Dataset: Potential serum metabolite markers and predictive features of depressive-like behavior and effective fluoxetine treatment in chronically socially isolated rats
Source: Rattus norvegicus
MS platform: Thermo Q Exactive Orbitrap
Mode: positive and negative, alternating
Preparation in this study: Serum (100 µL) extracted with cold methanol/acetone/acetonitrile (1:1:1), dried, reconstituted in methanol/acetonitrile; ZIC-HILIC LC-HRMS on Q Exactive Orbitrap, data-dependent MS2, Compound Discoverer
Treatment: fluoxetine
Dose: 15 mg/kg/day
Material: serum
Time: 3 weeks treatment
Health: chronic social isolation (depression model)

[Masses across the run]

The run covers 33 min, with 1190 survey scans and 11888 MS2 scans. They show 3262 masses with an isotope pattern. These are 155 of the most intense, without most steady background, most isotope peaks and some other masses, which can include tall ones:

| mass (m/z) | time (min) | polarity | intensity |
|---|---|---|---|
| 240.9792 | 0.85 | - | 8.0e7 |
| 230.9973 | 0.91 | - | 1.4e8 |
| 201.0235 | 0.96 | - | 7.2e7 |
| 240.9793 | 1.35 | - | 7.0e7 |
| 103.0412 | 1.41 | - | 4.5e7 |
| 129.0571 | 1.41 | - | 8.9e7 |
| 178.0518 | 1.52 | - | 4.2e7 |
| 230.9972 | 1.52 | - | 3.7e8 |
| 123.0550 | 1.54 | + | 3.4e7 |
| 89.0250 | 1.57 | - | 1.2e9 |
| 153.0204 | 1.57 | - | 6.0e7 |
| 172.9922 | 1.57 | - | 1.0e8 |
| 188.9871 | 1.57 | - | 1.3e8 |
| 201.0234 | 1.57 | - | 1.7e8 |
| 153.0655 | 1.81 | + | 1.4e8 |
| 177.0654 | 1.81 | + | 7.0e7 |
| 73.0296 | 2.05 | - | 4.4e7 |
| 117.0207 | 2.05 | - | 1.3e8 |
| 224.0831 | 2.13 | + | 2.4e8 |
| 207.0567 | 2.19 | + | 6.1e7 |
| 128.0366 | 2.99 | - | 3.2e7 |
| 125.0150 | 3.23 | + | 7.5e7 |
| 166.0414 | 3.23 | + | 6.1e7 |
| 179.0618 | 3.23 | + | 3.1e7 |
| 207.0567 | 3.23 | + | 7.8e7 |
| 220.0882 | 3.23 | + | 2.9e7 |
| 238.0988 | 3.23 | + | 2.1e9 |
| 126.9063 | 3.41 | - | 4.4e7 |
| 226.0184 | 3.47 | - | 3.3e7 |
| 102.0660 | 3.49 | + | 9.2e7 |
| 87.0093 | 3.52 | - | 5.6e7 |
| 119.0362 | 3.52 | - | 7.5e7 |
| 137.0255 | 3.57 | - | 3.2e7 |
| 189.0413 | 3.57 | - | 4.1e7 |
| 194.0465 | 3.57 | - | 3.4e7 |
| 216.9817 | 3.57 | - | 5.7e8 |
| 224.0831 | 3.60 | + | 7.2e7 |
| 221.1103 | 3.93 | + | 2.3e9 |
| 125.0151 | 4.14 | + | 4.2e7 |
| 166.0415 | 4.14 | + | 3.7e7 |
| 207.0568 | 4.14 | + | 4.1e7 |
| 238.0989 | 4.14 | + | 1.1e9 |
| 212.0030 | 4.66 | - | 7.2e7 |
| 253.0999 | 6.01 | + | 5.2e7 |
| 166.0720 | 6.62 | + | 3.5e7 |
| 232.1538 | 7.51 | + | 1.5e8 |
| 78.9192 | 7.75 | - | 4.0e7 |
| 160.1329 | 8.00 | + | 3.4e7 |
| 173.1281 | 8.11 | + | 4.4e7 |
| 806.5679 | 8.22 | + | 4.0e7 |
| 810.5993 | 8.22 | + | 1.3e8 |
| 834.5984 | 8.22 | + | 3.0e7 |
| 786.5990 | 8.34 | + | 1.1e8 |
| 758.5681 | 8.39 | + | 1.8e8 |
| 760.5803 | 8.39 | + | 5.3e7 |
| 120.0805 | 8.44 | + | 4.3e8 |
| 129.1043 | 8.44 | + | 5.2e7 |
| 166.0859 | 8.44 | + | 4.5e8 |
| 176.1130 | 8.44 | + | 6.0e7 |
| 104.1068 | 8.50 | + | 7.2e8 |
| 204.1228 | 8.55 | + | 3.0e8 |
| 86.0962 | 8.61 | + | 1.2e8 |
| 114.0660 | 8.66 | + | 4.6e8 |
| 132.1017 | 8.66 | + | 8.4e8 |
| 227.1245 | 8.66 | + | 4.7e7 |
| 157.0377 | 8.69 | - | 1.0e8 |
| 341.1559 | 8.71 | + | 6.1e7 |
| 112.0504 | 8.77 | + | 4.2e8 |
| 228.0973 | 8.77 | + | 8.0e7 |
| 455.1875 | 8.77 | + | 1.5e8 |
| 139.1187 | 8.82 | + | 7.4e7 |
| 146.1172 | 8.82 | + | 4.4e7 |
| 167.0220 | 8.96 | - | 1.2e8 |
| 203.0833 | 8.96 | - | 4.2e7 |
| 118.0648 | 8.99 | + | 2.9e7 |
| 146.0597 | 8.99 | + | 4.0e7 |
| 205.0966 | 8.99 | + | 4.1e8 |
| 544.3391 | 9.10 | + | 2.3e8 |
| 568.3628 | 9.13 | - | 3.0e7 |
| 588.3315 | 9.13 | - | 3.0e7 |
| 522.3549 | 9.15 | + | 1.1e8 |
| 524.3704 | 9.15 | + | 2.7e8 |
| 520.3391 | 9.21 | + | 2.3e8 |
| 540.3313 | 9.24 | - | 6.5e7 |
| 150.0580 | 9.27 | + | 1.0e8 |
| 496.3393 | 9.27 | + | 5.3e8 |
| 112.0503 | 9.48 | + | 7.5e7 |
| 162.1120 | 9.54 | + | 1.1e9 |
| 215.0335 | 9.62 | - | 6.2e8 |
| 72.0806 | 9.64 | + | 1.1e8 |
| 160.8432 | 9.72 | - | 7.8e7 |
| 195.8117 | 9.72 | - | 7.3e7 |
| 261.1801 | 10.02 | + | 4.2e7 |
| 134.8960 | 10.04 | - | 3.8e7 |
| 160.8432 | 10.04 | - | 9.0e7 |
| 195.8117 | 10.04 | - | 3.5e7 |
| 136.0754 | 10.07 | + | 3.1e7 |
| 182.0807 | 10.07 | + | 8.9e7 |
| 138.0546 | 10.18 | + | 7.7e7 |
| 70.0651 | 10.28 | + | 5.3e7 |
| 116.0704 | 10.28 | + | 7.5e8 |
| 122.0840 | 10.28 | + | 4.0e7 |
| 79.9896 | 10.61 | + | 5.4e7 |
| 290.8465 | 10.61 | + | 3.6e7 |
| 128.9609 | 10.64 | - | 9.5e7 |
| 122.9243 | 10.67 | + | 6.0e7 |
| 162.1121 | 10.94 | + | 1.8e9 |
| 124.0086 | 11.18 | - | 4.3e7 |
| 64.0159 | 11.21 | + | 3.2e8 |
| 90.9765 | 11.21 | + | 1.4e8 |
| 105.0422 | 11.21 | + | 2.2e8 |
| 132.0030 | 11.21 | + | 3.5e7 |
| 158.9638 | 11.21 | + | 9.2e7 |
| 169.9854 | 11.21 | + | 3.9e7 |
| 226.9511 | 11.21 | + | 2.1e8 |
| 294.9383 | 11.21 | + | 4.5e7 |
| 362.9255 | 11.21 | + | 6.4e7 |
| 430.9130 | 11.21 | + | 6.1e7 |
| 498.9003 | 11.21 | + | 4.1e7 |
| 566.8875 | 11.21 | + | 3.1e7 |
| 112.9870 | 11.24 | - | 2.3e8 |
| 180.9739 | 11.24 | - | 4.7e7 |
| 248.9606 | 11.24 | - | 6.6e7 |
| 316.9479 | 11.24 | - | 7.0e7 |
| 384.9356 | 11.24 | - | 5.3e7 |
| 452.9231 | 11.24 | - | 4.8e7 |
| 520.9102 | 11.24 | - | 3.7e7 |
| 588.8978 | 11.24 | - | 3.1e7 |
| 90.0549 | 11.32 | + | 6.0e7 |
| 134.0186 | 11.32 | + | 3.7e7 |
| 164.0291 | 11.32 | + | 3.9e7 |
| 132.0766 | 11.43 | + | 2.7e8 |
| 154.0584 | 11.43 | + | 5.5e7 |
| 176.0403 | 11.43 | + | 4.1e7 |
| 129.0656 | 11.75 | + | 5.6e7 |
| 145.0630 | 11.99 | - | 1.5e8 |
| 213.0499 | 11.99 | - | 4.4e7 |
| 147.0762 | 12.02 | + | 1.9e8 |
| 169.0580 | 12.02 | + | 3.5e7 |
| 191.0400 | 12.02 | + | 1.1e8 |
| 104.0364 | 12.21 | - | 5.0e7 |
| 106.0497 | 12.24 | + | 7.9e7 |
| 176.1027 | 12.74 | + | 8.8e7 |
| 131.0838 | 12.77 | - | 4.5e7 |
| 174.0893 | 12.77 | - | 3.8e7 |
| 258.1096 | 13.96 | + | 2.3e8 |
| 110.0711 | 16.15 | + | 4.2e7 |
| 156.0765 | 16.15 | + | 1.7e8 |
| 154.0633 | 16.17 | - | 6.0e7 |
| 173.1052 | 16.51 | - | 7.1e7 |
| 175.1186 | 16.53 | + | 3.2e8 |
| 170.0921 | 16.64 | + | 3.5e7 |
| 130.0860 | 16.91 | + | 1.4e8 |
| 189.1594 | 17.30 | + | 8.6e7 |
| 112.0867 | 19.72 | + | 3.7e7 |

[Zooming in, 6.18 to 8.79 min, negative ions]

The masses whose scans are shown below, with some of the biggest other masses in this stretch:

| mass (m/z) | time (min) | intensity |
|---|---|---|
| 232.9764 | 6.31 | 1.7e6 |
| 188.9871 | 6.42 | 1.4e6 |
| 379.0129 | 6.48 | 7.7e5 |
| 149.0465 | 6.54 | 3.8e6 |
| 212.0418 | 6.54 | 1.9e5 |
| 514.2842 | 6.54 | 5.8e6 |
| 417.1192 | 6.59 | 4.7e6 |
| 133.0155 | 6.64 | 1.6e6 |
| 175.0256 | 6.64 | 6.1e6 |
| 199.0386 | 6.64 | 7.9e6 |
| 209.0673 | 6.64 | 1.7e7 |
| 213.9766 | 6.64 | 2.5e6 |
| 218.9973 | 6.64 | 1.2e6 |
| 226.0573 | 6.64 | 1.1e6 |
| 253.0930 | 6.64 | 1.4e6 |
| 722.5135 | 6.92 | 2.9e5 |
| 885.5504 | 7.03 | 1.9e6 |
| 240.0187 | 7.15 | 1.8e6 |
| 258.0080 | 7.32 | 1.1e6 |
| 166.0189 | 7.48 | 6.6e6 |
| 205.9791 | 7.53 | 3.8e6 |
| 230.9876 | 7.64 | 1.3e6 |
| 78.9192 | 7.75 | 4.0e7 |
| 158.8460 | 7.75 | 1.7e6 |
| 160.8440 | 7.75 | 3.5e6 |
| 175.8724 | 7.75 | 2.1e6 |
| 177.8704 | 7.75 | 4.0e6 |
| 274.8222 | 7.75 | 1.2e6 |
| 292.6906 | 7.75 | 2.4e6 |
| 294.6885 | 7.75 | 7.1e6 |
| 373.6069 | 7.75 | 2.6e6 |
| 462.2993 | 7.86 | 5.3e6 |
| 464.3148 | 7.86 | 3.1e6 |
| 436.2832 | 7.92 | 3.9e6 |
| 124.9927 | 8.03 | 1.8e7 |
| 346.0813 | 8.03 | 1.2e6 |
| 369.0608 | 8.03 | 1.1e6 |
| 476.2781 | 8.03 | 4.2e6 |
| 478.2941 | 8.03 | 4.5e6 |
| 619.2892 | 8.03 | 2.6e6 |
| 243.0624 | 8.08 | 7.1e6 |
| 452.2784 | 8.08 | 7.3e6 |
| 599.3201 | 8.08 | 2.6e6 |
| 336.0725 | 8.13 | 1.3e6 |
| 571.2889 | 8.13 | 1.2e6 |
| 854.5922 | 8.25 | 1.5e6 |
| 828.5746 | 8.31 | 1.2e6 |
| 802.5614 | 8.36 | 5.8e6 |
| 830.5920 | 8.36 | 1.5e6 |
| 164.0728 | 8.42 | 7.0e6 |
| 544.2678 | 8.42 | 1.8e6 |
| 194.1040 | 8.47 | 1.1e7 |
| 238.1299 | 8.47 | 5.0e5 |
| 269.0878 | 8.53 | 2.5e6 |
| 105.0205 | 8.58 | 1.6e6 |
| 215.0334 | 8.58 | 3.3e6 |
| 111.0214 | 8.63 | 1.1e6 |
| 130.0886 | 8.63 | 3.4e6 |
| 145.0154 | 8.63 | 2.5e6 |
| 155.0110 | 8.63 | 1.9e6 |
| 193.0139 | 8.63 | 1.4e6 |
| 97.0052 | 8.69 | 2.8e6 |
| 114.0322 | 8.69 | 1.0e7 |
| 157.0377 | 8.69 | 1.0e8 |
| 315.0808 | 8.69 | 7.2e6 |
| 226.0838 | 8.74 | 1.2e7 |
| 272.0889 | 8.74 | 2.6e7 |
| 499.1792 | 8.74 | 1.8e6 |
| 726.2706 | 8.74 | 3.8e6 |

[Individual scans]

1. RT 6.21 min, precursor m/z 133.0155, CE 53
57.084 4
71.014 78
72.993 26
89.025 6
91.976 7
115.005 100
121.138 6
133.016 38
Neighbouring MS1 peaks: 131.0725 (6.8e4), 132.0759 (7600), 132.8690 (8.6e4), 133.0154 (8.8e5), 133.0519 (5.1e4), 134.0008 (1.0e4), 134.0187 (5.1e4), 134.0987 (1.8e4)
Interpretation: Losses from the precursor: H2O to 115.005. No formula scored well. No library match.

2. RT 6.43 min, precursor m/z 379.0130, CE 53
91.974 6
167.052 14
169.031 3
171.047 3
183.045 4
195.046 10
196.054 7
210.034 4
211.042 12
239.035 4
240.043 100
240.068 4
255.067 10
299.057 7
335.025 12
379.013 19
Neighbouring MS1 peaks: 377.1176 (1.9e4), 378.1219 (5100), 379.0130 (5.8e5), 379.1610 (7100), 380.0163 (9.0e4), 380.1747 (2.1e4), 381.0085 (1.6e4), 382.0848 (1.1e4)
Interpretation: C16H11O9S-; most likely C16H12O9S as [M-H]-. No structure assigned.
Annotated peaks: 379.013 = C16H11O9S- (precursor); 299.057 = C16H11O6- (SO3 lost); 255.067 = C15H11O4- (CO5S lost); 240.043 = C14H8O4-•; 195.046 = C13H7O2- (C3H4O7S lost)

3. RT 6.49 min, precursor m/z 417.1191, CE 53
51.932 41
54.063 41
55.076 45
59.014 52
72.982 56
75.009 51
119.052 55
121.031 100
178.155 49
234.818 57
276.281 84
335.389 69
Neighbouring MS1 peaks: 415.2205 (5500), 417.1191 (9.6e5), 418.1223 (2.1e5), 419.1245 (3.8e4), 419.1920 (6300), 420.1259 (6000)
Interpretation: Ion formula C21H21O9-; adduct and structure open. This scan alone may not settle the call. Some main peaks are unassigned, so the spectrum may be mixed.

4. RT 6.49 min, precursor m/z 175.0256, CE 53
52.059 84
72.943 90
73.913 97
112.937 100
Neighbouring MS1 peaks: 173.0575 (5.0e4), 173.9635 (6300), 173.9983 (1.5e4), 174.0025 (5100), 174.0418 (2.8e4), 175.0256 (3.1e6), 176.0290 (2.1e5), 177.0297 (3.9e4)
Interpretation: Likely inorganic or metal-containing ion.

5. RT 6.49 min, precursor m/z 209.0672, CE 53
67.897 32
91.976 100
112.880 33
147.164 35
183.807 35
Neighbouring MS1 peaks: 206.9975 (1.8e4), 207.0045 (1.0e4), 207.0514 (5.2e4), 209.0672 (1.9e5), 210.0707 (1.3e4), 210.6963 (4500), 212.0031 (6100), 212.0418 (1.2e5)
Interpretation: Best ion formula, uncertain: C7H13O7-. This ion alone may not settle the call. Some main peaks are unassigned, so the spectrum may be mixed.

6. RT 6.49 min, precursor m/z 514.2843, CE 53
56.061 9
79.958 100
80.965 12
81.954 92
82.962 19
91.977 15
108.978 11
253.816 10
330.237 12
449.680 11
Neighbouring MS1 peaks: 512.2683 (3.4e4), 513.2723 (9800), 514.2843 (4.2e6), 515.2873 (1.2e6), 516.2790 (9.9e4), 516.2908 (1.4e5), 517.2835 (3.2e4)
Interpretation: Likely Taurocholic acid, CC(CCC(=O)NCCS(=O)(=O)O)C1CCC2C3C(O)CC4CC(O)CCC4(C)C3CC(O)C12C or a close isomer (C26H45NO7S, [M-H]-). Some main peaks are unassigned, so the spectrum may be mixed.

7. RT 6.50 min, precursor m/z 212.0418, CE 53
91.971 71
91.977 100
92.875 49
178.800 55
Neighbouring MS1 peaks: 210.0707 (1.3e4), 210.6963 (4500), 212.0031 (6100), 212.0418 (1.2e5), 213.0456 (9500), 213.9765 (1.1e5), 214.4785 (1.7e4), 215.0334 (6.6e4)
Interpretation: Likely inorganic or metal-containing ion.

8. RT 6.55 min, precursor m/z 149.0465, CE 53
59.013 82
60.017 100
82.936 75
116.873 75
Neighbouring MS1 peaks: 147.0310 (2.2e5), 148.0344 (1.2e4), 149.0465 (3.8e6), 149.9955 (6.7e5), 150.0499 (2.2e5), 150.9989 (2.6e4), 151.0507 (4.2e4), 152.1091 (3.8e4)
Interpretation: Best ion formula, uncertain: C6H5N4O-. Some main peaks are unassigned, so the spectrum may be mixed.

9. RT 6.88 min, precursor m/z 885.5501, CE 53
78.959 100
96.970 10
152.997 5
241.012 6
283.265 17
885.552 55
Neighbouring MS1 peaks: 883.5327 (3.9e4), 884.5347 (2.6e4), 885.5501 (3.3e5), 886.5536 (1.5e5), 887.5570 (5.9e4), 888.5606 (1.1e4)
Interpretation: Likely the lipid PI 38:4 (C47H83O13P, [M-H]-).
Annotated peaks: 885.552 = C47H82O13P- (precursor); 283.265 = C18H35O2-; 241.012 = C6H10O8P-; 96.970 = H2O4P-; 78.959 = O3P-

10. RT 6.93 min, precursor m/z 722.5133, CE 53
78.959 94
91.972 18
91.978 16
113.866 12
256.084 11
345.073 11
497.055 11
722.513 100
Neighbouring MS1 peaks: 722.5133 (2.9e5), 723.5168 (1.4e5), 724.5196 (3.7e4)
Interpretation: Candidate ion formulas, none certain: C41H73NO7P- 0.28. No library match.

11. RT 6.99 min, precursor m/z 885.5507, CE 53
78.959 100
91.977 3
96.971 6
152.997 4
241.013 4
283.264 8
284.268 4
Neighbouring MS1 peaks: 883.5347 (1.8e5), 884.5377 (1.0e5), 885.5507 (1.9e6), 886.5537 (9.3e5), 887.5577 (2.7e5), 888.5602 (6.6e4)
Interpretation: Likely the lipid PI 38:4 (C47H83O13P, [M-H]-).
Annotated peaks: 283.264 = C18H35O2-; 96.971 = H2O4P-; 78.959 = O3P-

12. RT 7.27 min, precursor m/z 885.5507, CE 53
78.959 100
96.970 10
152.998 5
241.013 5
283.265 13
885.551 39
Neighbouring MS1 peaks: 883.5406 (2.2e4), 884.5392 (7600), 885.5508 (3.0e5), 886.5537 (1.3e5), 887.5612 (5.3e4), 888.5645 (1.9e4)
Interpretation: Likely the lipid PI 38:4 (C47H83O13P, [M-H]-).
Annotated peaks: 885.551 = C47H82O13P- (precursor); 283.265 = C18H35O2-; 241.013 = C6H10O8P-; 96.970 = H2O4P-; 78.959 = O3P-

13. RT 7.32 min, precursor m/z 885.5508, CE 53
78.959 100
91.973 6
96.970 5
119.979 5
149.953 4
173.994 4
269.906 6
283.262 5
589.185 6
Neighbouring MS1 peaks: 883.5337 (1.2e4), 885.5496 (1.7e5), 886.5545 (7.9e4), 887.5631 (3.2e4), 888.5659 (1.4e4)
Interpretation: Likely the lipid PI 38:4 (C47H83O13P, [M-H]-).
Annotated peaks: 96.970 = H2O4P-; 78.959 = O3P-

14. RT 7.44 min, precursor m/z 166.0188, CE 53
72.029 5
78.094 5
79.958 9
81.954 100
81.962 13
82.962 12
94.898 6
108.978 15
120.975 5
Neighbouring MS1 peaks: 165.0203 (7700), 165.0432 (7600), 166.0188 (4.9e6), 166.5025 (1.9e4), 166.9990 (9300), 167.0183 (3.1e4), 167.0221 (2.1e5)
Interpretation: Likely inorganic or metal-containing ion.

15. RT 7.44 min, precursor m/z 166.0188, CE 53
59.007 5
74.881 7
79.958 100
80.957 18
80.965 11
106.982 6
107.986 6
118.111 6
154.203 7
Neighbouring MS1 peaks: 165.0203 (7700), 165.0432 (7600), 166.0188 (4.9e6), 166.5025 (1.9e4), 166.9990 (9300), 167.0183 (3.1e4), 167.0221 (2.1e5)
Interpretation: Likely inorganic or metal-containing ion.

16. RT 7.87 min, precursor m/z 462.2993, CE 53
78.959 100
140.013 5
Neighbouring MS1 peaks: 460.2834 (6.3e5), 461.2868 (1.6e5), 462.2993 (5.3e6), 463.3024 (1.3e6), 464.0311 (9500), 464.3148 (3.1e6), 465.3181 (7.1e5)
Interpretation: Likely the lipid LPE O-18:2 (C23H46NO6P, [M-H]-).
Annotated peaks: 140.013 = C2H7NO4P-; 78.959 = O3P-

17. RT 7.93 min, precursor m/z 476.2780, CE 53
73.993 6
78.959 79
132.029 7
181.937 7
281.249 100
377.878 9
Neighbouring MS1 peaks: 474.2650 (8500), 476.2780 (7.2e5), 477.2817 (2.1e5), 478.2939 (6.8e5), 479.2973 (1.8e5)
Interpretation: Likely the lipid LPE 18:2 (C23H44NO7P, [M-H]-). This scan alone may not settle the call.
Annotated peaks: 281.249 = C18H33O2- (C5H10NO5P lost); 78.959 = O3P-

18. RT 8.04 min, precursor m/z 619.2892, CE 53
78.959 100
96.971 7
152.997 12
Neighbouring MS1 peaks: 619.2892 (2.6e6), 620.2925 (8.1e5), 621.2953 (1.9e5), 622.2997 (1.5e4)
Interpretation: Tentatively the lipid LPI 20:4 (C29H49O12P, [M-H]-).
Annotated peaks: 152.997 = C3H6O5P-; 96.971 = H2O4P-; 78.959 = O3P-

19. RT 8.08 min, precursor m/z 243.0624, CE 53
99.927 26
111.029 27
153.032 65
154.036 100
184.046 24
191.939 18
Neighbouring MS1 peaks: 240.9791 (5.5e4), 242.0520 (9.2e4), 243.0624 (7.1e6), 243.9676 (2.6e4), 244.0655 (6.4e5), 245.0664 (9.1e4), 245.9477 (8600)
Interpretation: [M-H]- of C9H12N2O6, probably Pseudouridine, O=c1[nH]cc(C2OC(CO)C(O)C2O)c(=O)[nH]1. This scan alone may not settle the call.
Annotated peaks: 154.036 = C3H8NO6- (C6H3N lost); 153.032 = C6H5N2O3- (C3H6O3 lost); 111.029 = C2H7O5- (C7H4N2O lost)
Candidates for C9H12N2O6 [M-H]-, with the chance of each: Pseudouridine, O=c1[nH]cc(C2OC(CO)C(O)C2O)c(=O)[nH]1 (0.86); other (0.14)

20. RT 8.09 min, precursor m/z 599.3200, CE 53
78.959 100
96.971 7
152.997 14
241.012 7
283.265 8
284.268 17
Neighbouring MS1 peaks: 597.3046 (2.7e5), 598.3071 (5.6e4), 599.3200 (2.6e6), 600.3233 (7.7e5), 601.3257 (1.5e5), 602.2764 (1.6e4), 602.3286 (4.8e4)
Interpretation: Tentatively the lipid LPI 18:0 (C27H53O12P, [M-H]-).
Annotated peaks: 283.265 = C18H35O2-; 241.012 = C6H10O8P-; 152.997 = C3H6O5P-; 96.971 = H2O4P-; 78.959 = O3P-

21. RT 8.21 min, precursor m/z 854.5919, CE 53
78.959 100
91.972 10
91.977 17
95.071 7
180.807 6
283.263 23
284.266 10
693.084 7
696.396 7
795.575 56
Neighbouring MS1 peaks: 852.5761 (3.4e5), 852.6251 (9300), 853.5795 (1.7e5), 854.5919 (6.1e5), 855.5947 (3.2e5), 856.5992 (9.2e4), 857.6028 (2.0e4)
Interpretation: Best ion formula, uncertain: C47H85NO10P-. This scan alone may not settle the call.

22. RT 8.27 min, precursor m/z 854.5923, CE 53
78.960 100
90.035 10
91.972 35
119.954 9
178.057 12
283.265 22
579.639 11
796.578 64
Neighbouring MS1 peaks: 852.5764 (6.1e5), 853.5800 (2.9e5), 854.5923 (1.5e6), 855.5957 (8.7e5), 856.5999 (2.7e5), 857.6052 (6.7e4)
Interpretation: C47H85NO10P-; most likely C46H84NO8P as [M+HCOO]-. No structure assigned. This scan alone may not settle the call.
Annotated peaks: 283.265 = C18H35O2-; 90.035 = C6H4N-; 78.960 = O3P-

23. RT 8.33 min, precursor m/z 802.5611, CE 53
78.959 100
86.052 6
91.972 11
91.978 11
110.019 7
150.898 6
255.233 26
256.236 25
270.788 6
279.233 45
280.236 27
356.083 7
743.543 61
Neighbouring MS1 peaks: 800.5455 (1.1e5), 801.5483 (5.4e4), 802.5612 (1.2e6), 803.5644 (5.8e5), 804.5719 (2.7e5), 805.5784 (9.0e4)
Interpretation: C43H81NO10P-; most likely C42H80NO8P as [M+HCOO]-. No structure assigned. This scan alone may not settle the call.
Annotated peaks: 279.233 = C18H31O2-; 255.233 = C16H31O2-; 78.959 = O3P-

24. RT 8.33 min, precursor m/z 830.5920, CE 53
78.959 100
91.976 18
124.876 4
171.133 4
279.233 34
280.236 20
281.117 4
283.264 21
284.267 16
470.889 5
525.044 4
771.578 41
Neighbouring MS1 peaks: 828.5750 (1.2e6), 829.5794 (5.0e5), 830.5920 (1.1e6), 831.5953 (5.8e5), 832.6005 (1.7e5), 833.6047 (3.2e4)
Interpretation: Tentatively the lipid PC 36:2 (C44H84NO8P, [M+HCOO]-).
Annotated peaks: 279.233 = C18H31O2-; 78.959 = O3P-

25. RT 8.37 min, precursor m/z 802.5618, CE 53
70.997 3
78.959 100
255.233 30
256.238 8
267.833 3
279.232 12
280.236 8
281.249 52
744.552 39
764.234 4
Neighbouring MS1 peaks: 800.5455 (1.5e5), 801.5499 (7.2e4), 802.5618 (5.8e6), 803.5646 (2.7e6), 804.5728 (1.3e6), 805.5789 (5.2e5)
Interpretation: C43H81NO10P-; most likely C42H80NO8P as [M+HCOO]-. No structure assigned. This scan alone may not settle the call.
Annotated peaks: 281.249 = C18H33O2-; 255.233 = C16H31O2-; 78.959 = O3P-

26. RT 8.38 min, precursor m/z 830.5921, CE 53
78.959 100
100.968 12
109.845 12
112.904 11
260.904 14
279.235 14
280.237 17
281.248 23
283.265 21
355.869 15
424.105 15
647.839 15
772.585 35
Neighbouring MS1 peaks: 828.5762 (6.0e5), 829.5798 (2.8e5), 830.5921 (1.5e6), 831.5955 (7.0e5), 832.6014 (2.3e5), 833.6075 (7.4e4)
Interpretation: Ion formula C45H85NO10P-; adduct and structure open. This scan alone may not settle the call.

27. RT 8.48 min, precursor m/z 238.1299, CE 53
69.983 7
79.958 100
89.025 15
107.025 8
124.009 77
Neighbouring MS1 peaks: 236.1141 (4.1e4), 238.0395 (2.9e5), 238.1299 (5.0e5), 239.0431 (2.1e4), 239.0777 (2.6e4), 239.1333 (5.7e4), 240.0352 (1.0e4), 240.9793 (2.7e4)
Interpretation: No formula scored well. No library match.

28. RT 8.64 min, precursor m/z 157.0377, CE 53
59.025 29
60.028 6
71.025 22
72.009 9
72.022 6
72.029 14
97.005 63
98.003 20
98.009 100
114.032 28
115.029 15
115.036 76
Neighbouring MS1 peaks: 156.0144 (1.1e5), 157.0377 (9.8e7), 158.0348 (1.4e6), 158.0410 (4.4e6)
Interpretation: C4H5N4O3-; most likely C4H6N4O3 as [M-H]-. No structure assigned. Some main peaks are unassigned, so the spectrum may be mixed.

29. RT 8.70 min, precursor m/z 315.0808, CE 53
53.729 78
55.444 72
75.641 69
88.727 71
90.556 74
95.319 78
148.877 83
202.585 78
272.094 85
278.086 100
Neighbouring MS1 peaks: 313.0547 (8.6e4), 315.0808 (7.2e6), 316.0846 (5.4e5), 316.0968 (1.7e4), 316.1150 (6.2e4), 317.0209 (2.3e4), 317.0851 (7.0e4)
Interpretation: Best ion formula, uncertain: C8H11N8O6-. This scan alone may not settle the call. Some main peaks are unassigned, so the spectrum may be mixed.

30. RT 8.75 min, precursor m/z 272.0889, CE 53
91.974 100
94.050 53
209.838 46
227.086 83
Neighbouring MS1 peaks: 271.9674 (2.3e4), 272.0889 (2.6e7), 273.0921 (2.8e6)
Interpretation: Best ion formula, uncertain: C10H14N3O6-. This ion alone may not settle the call.

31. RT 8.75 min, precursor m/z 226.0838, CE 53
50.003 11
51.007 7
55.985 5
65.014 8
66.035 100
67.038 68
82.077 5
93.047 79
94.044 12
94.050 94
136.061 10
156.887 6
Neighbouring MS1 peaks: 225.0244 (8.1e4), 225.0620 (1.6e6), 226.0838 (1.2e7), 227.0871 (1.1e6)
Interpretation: [M-H]- of C9H13N3O4; a weak lead is Deoxycytidine, N=c1ccn(C2CC(O)C(CO)O2)c(O)n1 or something close to it.
Annotated peaks: 93.047 = C5H5N2- (C4H7NO4 lost); 66.035 = C4H4N- (C5H8N2O4 lost); 65.014 = C3HN2- (C6H11NO4 lost); 50.003 = C3N- (C6H12N2O4 lost)
Candidates for C9H13N3O4 [M-H]-, with the chance of each: Deoxycytidine, N=c1ccn(C2CC(O)C(CO)O2)c(O)n1 (0.44); other (0.56)

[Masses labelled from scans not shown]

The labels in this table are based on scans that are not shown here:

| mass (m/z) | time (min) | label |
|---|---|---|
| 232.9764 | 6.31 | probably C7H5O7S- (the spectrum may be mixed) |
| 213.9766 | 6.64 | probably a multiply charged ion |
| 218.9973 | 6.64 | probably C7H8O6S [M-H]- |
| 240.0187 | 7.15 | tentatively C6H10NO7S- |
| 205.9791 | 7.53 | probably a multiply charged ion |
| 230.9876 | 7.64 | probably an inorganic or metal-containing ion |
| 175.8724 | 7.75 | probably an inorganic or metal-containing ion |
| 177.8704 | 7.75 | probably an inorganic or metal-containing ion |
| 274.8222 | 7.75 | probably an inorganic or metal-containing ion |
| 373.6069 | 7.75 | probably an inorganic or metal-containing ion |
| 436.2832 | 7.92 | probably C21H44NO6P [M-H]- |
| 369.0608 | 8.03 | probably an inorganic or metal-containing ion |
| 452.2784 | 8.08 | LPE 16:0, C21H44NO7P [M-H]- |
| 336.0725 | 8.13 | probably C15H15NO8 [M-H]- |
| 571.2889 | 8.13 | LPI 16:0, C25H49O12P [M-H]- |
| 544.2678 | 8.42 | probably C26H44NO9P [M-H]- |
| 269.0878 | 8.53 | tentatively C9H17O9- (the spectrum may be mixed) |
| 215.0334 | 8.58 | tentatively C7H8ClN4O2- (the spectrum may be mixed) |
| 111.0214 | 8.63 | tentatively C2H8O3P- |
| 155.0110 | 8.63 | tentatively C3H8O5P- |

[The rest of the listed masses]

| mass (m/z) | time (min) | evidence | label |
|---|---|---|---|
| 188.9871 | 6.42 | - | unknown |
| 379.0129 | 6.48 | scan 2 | probably C16H12O9S [M-H]- |
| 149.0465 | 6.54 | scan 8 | tentatively C6H5N4O- (the spectrum may be mixed) |
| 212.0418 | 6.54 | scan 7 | probably an inorganic or metal-containing ion |
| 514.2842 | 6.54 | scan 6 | likely Taurocholic acid or an isomer, C26H45NO7S [M-H]- (the spectrum may be mixed) |
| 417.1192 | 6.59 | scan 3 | probably C21H21O9- (the spectrum may be mixed) |
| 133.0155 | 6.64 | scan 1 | unknown |
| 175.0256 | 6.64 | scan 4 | probably an inorganic or metal-containing ion |
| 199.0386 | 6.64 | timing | probably [M+Cl]- of the molecule that gives 209.0673 (tentatively C6H12O5) |
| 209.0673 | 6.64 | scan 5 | tentatively C7H13O7- (the spectrum may be mixed), which with 199.0386 and 226.0573 fits [M+HCOO]- of C6H12O5 |
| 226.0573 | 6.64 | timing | probably [M+NO3]- of the molecule that gives 209.0673 (tentatively C6H12O5) |
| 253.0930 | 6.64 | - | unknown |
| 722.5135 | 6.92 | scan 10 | unknown |
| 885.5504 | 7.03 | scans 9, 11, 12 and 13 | likely PI 38:4, C47H83O13P [M-H]- |
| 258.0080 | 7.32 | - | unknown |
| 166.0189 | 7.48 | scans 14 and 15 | probably an inorganic or metal-containing ion |
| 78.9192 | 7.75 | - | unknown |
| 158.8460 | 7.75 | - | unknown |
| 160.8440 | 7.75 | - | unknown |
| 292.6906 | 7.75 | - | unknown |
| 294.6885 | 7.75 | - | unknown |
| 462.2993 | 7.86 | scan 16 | likely LPE O-18:2, C23H46NO6P [M-H]- |
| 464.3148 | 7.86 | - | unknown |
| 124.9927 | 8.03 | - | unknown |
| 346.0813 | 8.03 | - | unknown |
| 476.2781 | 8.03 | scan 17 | likely LPE 18:2, C23H44NO7P [M-H]- |
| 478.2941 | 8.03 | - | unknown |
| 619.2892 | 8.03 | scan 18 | tentatively LPI 20:4, C29H49O12P [M-H]- |
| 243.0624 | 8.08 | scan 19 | likely Pseudouridine, C9H12N2O6 [M-H]- |
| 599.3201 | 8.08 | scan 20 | tentatively LPI 18:0, C27H53O12P [M-H]- |
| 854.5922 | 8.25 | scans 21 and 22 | probably C46H84NO8P [M+HCOO]- |
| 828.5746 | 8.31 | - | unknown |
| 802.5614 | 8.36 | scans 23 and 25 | probably C42H80NO8P [M+HCOO]- |
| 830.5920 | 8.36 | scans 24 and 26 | tentatively PC 36:2, C44H84NO8P [M+HCOO]- |
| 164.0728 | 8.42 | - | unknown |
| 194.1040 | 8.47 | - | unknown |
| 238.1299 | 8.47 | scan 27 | unknown |
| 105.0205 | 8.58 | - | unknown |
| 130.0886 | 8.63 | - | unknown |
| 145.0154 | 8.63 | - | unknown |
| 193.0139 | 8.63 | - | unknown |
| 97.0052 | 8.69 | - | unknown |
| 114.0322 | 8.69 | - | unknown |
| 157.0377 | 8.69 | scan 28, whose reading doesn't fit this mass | unknown |
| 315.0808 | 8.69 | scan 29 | tentatively C8H11N8O6- (the spectrum may be mixed) |
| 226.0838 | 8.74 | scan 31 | tentatively Deoxycytidine or an isomer, C9H13N3O4 [M-H]- |
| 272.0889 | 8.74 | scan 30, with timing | probably [M+HCOO]- of the molecule that gives 226.0838 (tentatively Deoxycytidine or an isomer) |
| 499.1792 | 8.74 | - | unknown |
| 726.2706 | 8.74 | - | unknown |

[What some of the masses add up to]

- At 6.64 min, 3 masses probably come from one molecule, C6H12O5: 209.0673 [M+HCOO]-, 199.0386 [M+Cl]- and 226.0573 [M+NO3]-.
- At 8.74 min, 2 masses probably come from one molecule, tentatively Deoxycytidine or an isomer (C9H13N3O4): 226.0838 [M-H]- and 272.0889 [M+HCOO]-.